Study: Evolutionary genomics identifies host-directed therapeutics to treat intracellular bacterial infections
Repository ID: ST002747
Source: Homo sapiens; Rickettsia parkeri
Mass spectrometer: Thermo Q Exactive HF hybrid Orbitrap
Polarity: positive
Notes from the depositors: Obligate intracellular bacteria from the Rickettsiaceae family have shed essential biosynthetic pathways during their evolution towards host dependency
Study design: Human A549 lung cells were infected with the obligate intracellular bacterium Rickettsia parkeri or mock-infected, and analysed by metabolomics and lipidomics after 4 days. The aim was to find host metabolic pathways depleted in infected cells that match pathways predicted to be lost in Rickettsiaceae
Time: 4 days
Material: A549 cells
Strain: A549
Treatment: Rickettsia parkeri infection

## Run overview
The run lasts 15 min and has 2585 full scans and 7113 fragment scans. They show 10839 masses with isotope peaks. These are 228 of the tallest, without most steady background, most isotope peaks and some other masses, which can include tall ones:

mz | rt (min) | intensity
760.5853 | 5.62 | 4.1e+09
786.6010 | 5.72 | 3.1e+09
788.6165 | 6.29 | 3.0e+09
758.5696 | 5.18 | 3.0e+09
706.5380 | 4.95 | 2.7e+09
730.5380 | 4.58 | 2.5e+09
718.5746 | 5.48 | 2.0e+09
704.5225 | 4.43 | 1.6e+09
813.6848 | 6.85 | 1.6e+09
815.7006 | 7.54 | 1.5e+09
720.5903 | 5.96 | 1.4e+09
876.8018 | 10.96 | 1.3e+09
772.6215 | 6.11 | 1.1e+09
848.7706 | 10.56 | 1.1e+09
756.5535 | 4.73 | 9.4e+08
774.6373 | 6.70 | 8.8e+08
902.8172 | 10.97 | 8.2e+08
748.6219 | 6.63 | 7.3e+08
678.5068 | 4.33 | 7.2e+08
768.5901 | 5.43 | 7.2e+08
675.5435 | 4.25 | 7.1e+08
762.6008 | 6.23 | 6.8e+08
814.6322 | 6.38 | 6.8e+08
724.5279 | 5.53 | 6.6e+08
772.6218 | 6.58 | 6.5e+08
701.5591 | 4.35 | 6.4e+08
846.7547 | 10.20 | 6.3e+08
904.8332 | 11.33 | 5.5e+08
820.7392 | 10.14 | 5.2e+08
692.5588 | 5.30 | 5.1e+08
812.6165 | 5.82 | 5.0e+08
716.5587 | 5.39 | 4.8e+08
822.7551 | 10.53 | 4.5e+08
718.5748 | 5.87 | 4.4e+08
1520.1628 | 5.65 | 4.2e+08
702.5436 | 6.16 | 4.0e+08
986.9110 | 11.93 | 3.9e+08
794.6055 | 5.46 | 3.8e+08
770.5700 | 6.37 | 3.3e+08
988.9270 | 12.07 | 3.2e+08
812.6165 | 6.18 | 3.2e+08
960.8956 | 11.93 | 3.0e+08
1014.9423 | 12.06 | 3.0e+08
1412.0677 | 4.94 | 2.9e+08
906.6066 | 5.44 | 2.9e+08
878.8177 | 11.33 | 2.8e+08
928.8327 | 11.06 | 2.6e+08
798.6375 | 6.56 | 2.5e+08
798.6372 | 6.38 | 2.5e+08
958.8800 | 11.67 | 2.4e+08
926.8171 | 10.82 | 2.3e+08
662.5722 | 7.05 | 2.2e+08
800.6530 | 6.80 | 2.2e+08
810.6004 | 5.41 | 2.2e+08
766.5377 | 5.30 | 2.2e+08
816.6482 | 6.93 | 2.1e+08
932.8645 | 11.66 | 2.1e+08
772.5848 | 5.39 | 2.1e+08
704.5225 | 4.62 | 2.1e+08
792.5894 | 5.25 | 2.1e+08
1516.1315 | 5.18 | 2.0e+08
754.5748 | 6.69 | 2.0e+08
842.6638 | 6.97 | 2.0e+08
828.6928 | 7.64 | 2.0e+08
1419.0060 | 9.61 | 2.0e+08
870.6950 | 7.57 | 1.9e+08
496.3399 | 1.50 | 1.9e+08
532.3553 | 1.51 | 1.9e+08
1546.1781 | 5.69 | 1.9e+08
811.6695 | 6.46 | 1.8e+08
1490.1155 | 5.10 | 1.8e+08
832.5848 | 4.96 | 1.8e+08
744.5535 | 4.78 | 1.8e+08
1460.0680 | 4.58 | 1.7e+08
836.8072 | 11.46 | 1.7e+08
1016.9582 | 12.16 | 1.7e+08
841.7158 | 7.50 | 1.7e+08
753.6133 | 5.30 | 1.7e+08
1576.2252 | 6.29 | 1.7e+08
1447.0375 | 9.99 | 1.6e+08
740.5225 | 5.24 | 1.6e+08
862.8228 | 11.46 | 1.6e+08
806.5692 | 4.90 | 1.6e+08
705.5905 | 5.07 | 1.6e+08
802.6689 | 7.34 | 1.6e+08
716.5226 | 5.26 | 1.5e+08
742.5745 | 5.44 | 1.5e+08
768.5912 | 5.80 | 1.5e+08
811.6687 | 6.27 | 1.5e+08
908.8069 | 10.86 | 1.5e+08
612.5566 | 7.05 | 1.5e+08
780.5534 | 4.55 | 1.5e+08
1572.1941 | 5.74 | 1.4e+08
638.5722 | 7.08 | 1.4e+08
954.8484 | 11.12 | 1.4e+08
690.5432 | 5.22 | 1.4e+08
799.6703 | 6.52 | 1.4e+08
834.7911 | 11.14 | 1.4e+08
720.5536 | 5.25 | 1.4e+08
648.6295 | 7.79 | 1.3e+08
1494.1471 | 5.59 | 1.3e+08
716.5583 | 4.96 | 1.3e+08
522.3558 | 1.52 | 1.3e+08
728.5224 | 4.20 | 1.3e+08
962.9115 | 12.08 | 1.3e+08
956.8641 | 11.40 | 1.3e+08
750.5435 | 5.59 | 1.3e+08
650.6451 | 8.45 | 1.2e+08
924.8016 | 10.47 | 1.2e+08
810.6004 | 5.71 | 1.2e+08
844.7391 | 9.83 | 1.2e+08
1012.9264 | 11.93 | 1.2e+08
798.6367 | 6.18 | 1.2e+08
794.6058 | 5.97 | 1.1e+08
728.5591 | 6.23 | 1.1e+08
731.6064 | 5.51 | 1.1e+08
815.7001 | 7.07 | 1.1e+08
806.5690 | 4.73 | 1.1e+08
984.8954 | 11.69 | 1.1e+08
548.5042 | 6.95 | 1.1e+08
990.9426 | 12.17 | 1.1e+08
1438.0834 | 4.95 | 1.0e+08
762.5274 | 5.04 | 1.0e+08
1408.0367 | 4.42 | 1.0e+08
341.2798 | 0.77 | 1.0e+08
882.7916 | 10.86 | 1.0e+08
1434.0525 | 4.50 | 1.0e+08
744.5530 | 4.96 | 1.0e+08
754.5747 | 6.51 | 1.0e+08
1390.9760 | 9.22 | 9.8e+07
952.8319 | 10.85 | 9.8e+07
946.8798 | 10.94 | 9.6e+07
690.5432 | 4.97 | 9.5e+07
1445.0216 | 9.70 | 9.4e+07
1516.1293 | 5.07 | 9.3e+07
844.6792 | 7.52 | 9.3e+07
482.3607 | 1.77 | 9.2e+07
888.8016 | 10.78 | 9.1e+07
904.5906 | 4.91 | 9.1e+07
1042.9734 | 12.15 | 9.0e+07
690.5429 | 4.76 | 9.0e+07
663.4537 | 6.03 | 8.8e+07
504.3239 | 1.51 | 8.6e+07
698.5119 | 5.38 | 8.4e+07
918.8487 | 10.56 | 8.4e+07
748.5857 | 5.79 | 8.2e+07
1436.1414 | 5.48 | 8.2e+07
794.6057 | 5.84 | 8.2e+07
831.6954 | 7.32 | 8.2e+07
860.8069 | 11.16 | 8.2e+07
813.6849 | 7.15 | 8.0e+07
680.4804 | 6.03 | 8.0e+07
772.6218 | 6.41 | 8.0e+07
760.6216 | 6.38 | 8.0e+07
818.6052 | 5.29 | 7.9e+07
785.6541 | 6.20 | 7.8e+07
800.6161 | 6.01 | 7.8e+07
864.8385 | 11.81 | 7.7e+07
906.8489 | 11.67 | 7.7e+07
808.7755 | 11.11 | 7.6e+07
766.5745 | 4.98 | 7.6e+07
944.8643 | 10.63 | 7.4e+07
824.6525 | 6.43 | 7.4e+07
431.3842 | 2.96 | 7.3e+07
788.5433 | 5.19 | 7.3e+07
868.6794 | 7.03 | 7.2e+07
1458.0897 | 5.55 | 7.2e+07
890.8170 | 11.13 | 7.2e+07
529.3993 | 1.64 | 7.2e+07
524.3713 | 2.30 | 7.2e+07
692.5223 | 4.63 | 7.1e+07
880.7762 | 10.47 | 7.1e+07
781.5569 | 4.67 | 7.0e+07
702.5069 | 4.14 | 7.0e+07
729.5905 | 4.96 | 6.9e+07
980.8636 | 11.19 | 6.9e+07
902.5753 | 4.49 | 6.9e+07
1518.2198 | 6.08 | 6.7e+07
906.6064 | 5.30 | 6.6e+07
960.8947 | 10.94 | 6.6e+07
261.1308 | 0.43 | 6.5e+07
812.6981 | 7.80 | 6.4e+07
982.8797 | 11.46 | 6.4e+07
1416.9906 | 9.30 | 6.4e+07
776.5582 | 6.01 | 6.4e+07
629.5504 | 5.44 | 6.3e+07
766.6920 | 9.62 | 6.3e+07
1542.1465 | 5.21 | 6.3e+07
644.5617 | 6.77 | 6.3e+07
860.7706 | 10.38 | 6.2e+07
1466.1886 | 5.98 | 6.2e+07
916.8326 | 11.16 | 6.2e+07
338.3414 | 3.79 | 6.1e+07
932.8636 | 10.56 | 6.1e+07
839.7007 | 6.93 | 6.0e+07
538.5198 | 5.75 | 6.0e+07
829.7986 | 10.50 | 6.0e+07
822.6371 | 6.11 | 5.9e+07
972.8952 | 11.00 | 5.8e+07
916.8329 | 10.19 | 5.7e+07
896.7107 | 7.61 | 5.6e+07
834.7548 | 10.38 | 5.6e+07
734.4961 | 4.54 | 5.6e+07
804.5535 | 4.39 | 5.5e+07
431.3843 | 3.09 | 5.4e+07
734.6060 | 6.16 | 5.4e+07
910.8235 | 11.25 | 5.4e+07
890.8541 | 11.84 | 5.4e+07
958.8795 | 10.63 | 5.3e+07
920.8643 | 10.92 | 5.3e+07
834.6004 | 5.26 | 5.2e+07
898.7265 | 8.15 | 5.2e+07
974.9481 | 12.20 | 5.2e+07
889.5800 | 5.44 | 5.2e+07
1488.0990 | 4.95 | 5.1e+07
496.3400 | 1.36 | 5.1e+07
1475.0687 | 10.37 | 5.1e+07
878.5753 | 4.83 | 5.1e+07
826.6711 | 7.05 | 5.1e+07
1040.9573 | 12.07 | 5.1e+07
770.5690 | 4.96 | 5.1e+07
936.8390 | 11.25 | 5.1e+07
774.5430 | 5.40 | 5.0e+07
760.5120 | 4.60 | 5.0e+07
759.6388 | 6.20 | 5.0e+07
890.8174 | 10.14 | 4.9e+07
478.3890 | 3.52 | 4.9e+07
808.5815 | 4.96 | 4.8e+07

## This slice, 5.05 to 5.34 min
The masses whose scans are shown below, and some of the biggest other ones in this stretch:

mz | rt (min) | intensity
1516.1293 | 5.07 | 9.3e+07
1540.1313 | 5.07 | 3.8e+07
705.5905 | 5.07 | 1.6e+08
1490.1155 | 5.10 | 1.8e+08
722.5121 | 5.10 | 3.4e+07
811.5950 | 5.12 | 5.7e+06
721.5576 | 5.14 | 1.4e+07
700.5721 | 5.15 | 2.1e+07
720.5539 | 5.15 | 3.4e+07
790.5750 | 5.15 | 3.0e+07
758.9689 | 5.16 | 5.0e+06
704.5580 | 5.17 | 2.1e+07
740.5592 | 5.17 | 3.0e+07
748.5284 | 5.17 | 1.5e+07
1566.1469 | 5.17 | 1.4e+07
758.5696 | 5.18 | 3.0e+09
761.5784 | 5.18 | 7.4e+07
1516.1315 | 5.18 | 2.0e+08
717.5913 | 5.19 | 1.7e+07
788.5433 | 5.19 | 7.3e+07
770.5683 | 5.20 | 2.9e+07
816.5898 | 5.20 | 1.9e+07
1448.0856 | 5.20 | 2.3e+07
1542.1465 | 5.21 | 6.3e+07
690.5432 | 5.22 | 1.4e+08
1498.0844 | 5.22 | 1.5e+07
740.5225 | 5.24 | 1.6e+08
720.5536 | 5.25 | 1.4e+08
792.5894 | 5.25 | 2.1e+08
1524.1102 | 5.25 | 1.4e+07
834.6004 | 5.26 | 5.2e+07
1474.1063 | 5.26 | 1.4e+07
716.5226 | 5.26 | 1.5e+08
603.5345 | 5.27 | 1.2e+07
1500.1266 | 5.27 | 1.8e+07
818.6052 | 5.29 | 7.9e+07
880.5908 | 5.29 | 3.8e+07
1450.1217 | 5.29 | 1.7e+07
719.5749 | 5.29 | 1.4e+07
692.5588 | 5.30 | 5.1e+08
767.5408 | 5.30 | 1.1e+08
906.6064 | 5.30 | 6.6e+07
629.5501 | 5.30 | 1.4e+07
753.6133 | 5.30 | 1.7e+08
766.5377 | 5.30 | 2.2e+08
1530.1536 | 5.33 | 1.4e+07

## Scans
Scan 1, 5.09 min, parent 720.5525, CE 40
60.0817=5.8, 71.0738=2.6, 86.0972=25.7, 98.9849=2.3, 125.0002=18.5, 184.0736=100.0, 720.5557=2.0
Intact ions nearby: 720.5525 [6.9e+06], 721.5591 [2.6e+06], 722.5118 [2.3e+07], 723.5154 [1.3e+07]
Level 3: PC 31:0 | C39H78NO8P | [M+H]+.
Peaks: m/z 720.5557 precursor; m/z 184.0736 C5H15NO4P+; m/z 125.0002 C2H6O4P+; m/z 86.0972 C5H12N+; m/z 60.0817 C3H10N+

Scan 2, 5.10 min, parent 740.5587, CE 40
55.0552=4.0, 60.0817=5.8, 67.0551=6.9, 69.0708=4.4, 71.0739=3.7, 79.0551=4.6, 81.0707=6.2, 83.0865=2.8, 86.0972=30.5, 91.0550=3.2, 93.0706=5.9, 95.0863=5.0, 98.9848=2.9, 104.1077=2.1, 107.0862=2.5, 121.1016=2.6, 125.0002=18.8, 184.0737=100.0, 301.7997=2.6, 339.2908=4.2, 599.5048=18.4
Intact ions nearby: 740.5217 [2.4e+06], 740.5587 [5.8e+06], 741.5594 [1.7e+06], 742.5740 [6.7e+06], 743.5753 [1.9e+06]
[M+H]+ of PC O-34:4, C42H78NO7P (rule-based lipid annotation).
Peaks: m/z 339.2908 C21H39O3+; m/z 184.0737 C5H15NO4P+; m/z 125.0002 C2H6O4P+; m/z 95.0863 C7H11+; m/z 93.0706 C7H9+; m/z 86.0972 C5H12N+; m/z 81.0707 C6H9+; m/z 79.0551 C6H7+; m/z 69.0708 C5H9+; m/z 67.0551 C5H7+; m/z 60.0817 C3H10N+; m/z 55.0552 C4H7+

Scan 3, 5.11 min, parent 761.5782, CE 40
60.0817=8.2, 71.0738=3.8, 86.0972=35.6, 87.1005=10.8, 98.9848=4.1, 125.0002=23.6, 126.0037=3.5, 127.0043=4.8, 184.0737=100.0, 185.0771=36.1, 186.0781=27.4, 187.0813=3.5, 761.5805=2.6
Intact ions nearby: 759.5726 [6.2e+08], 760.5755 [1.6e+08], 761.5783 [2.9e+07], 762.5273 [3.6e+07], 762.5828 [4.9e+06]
Low-mass fragments fit 86.0972 C5H12N+, 60.0817 C3H10N+.

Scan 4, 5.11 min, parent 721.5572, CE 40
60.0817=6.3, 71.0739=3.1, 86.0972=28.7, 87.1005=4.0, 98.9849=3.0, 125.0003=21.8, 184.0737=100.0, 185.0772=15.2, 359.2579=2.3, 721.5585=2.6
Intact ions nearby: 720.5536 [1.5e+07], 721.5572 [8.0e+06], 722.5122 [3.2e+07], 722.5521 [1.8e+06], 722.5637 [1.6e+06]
The ion is C39H79NO8P+. Likely class: Glycerophospholipids. What was isolated is the M+1 isotope of that ion.

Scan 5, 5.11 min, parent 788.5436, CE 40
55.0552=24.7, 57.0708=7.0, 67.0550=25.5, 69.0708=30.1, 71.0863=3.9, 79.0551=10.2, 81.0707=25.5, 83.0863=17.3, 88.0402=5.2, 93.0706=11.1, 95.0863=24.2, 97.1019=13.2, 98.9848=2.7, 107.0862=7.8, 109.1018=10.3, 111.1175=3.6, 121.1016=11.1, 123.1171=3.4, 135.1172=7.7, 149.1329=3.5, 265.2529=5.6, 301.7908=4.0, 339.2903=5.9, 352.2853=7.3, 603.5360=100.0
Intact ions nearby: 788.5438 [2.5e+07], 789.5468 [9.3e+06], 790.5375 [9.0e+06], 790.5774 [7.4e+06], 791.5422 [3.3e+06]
Fragments are those of a phosphatidylserine. Mass fits PS 36:2, C42H78NO10P, as [M+H]+.
Peaks: m/z 339.2903 C21H39O3+; m/z 135.1172 C10H15+; m/z 121.1016 C9H13+; m/z 109.1018 C8H13+; m/z 107.0862 C8H11+; m/z 97.1019 C7H13+; m/z 95.0863 C7H11+; m/z 93.0706 C7H9+; m/z 88.0402 C3H6NO2+; m/z 83.0863 C6H11+; m/z 81.0707 C6H9+; m/z 79.0551 C6H7+; m/z 69.0708 C5H9+; m/z 67.0550 C5H7+; m/z 57.0708 C4H9+; m/z 55.0552 C4H7+

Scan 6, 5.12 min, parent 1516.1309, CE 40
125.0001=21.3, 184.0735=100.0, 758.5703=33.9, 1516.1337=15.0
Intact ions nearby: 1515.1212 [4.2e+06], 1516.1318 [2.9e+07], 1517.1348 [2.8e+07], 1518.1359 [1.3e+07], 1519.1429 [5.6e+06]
Tentatively the lipid PC 34:2 (C42H80NO8P, [2M+H]+). This ion alone may not settle the call.
Peaks: m/z 1516.1337 precursor; m/z 125.0001 C2H6O4P+

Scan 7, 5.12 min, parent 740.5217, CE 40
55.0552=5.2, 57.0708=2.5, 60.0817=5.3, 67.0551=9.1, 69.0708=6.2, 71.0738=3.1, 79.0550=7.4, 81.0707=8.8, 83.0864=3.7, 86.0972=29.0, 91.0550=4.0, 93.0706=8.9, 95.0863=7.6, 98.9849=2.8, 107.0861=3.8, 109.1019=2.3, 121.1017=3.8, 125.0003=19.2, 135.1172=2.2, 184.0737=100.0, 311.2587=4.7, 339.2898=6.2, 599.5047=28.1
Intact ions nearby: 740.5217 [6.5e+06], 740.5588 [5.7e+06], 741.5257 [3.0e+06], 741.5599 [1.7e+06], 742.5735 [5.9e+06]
The ion is C41H75NO8P+. Likely class: Glycerophospholipids.
Peaks: m/z 184.0737 C5H15NO4P+; m/z 125.0003 C2H6O4P+; m/z 95.0863 C7H11+; m/z 93.0706 C7H9+; m/z 86.0972 C5H12N+; m/z 81.0707 C6H9+; m/z 79.0550 C6H7+; m/z 69.0708 C5H9+; m/z 67.0551 C5H7+; m/z 60.0817 C3H10N+; m/z 55.0552 C4H7+

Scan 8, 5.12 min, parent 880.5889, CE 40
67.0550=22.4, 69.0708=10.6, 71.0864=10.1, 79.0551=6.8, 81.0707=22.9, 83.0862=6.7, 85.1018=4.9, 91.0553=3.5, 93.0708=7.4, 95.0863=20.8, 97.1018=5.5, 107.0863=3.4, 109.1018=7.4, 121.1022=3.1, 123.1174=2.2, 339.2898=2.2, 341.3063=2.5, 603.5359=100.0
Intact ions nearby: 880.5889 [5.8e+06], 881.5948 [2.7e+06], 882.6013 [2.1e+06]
PI 36:2, C45H83O13P, [M+NH4]+; phosphatidylinositol by its class-specific fragments.
Peaks: m/z 109.1018 C8H13+; m/z 97.1018 C7H13+; m/z 95.0863 C7H11+; m/z 93.0708 C7H9+; m/z 85.1018 C6H13+; m/z 83.0862 C6H11+; m/z 81.0707 C6H9+; m/z 79.0551 C6H7+; m/z 71.0864 C5H11+; m/z 69.0708 C5H9+; m/z 67.0550 C5H7+

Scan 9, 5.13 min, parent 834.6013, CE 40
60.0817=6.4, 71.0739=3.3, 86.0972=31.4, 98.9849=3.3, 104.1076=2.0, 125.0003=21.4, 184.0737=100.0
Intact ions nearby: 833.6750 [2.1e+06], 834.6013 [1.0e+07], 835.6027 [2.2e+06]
[M+H]+ of PC 40:6, C48H84NO8P (rule-based lipid annotation).
Peaks: m/z 184.0737 C5H15NO4P+; m/z 125.0003 C2H6O4P+; m/z 86.0972 C5H12N+; m/z 60.0817 C3H10N+

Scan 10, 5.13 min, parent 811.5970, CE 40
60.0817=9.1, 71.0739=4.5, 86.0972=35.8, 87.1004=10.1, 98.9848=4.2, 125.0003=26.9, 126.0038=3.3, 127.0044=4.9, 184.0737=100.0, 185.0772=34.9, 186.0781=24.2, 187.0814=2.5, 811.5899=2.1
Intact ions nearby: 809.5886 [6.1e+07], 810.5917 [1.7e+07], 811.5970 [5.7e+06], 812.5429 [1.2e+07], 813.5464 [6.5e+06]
Ion formula probably C45H84N2O8P+.
Peaks: m/z 184.0737 C5H15NO4P+; m/z 125.0003 C2H6O4P+; m/z 98.9848 H4O4P+; m/z 86.0972 C5H12N+; m/z 60.0817 C3H10N+

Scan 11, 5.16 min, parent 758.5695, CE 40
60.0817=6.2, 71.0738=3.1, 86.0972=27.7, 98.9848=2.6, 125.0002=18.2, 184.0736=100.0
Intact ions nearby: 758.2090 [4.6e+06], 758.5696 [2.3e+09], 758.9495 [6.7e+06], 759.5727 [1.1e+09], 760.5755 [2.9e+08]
Appears at about the same time as scan 6, and together they fit one molecule, C42H80NO8P, as [2M+H]+ there and [M+H]+ here. phosphatidylcholine; PC 34:2; C42H80NO8P; [M+H]+.
Peaks: m/z 184.0736 C5H15NO4P+; m/z 125.0002 C2H6O4P+; m/z 86.0972 C5H12N+; m/z 60.0817 C3H10N+

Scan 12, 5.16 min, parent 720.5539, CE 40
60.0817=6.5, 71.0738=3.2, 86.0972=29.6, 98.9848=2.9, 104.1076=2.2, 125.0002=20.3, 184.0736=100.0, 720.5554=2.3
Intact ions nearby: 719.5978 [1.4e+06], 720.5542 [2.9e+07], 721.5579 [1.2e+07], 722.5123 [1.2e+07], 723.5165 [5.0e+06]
Lipid: PC 31:0 (C39H78NO8P, [M+H]+).
Peaks: m/z 720.5554 precursor; m/z 184.0736 C5H15NO4P+; m/z 125.0002 C2H6O4P+; m/z 86.0972 C5H12N+; m/z 60.0817 C3H10N+

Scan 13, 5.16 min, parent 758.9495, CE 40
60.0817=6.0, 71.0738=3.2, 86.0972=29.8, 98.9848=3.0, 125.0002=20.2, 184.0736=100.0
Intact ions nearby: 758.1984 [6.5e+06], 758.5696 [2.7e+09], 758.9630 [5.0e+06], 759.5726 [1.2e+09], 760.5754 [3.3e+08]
Low-mass fragments fit 86.0972 C5H12N+, 60.0817 C3H10N+.

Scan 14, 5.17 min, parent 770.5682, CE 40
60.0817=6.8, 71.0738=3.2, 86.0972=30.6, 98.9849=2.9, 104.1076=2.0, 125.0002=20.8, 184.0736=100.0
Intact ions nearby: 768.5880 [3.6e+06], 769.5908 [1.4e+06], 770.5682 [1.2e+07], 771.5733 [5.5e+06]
The ion is C43H81NO8P+. Likely class: Glycerophospholipids.
Peaks: m/z 184.0736 C5H15NO4P+; m/z 125.0002 C2H6O4P+; m/z 86.0972 C5H12N+; m/z 60.0817 C3H10N+

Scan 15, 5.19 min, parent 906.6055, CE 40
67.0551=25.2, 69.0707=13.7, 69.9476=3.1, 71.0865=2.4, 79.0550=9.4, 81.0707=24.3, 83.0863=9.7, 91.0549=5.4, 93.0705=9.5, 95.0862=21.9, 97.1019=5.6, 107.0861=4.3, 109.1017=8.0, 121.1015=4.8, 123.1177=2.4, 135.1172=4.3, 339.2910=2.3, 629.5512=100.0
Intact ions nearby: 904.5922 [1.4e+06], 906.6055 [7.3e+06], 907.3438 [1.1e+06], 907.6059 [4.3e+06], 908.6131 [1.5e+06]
phosphatidylinositol; PI 38:3; C47H85O13P; [M+NH4]+.
Peaks: m/z 135.1172 C10H15+; m/z 121.1015 C9H13+; m/z 109.1017 C8H13+; m/z 107.0861 C8H11+; m/z 97.1019 C7H13+; m/z 95.0862 C7H11+; m/z 93.0705 C7H9+; m/z 91.0549 C7H7+; m/z 83.0863 C6H11+; m/z 81.0707 C6H9+; m/z 79.0550 C6H7+; m/z 69.0707 C5H9+; m/z 67.0551 C5H7+

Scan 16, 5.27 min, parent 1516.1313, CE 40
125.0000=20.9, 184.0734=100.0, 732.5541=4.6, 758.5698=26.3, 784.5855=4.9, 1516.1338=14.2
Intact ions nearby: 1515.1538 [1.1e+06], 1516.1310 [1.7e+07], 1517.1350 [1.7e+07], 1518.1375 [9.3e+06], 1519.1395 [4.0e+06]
Appears at about the same time as scan 11, and the two masses fit one molecule, C42H80NO8P, as [M+H]+ there and [2M+H]+ here. Tentatively the lipid PC 34:2 (C42H80NO8P, [2M+H]+). This ion alone may not settle the call.
Peaks: m/z 1516.1338 precursor; m/z 125.0000 C2H6O4P+

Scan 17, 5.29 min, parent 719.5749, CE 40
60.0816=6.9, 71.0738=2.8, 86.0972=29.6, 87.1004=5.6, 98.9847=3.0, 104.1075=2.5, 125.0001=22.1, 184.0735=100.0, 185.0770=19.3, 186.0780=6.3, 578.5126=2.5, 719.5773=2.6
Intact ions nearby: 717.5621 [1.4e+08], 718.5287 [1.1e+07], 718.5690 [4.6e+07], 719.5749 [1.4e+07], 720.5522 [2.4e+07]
Probably PC O-32:1, C40H80NO7P, as [M+H]+. What was isolated is the M+1 isotope of that ion.

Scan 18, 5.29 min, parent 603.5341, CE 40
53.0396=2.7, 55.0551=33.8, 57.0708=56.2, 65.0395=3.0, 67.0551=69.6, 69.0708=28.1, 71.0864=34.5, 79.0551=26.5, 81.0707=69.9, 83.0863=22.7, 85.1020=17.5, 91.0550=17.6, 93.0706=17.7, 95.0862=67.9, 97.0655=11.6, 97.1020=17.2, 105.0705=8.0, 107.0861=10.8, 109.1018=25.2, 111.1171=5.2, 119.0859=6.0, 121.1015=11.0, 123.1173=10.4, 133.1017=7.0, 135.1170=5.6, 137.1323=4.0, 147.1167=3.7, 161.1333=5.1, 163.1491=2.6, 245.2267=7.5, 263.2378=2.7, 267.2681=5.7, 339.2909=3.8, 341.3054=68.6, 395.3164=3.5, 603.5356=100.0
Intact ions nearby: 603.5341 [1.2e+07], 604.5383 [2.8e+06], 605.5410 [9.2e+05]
Likely formula C39H72O5 ([M+H-H2O]+, ion C39H71O4+).
Peaks: m/z 603.5356 precursor; m/z 339.2909 C21H39O3+; m/z 161.1333 C12H17+; m/z 135.1170 C10H15+; m/z 133.1017 C10H13+; m/z 123.1173 C9H15+; m/z 121.1015 C9H13+; m/z 119.0859 C9H11+; m/z 111.1171 C8H15+; m/z 109.1018 C8H13+; m/z 107.0861 C8H11+; m/z 105.0705 C8H9+; m/z 97.1020 C7H13+; m/z 97.0655 C6H9O+; m/z 95.0862 C7H11+; m/z 93.0706 C7H9+; m/z 91.0550 C7H7+; m/z 85.1020 C6H13+; m/z 83.0863 C6H11+; m/z 81.0707 C6H9+; m/z 79.0551 C6H7+; m/z 71.0864 C5H11+; m/z 69.0708 C5H9+; m/z 67.0551 C5H7+; m/z 65.0395 C5H5+; m/z 57.0708 C4H9+; m/z 55.0551 C4H7+

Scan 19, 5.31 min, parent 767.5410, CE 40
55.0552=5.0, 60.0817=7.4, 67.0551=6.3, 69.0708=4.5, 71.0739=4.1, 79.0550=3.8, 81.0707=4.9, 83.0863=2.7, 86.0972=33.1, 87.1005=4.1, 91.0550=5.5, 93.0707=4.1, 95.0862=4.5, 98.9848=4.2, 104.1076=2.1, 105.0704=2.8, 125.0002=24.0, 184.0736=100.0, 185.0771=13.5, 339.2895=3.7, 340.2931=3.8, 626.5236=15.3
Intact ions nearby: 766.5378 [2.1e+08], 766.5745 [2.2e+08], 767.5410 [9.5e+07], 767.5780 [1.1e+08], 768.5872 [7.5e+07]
The ion is C43H77NO8P+. Likely class: Glycerophospholipids. What was isolated is the M+1 isotope of that ion. The spectrum may be mixed.

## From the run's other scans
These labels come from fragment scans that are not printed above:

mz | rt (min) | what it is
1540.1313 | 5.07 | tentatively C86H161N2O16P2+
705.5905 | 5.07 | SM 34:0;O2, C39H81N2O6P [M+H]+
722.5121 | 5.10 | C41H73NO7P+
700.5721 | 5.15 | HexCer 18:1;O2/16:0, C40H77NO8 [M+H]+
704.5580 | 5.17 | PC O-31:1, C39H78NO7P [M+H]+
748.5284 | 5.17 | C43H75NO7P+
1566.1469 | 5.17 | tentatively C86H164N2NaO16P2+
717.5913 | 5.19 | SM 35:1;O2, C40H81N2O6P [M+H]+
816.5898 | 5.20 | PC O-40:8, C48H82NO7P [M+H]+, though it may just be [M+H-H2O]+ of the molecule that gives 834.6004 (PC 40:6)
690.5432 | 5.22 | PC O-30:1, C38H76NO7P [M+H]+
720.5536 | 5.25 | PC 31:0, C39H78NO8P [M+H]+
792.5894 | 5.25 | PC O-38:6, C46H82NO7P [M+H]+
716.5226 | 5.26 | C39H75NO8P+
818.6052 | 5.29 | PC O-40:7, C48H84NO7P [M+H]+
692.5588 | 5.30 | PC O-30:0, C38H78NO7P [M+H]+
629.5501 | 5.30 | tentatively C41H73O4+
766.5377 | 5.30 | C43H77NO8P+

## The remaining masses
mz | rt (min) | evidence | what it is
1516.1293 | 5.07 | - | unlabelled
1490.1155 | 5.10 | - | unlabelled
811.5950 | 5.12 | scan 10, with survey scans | probably an isotope peak of 808.5850, and not the ion that its scan alone suggests
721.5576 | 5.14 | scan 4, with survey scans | probably an isotope peak of 720.5539
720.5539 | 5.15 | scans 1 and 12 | PC 31:0, C39H78NO8P [M+H]+
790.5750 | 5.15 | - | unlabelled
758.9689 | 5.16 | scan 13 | unlabelled
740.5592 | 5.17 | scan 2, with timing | PC O-34:4, C42H78NO7P [M+H]+, though it may just be [M+H-H2O]+ of the molecule that gives 758.5696 (PC 34:2)
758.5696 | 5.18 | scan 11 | PC 34:2, C42H80NO8P [M+H]+
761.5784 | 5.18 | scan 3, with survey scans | probably an isotope peak of 758.5696
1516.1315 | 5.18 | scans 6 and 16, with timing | probably [2M+H]+ of the molecule that gives 758.5696 (PC 34:2)
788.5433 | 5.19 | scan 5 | PS 36:2, C42H78NO10P [M+H]+
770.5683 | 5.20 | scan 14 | C43H81NO8P+
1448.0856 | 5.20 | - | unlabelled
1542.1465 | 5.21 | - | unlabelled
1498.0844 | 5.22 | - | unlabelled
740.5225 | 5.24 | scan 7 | C41H75NO8P+
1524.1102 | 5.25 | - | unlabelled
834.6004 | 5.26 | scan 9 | PC 40:6, C48H84NO8P [M+H]+
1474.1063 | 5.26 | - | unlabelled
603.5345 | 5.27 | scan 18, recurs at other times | probably C39H72O5 [M+H-H2O]+ (perhaps background, or a peak's tail)
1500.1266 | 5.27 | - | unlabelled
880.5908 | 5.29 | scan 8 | PI 36:2, C45H83O13P [M+NH4]+
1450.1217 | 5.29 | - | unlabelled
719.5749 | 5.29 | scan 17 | perhaps an isotope peak of C40H81NO7P+
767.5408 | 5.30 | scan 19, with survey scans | probably an isotope peak of 766.5377
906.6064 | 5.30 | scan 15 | PI 38:3, C47H85O13P [M+NH4]+
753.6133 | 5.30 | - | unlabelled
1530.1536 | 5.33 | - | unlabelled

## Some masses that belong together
- At 5.18 min, 2 masses probably come from one molecule, PC 34:2 (C42H80NO8P): 758.5696 [M+H]+ and 1516.1315 [2M+H]+.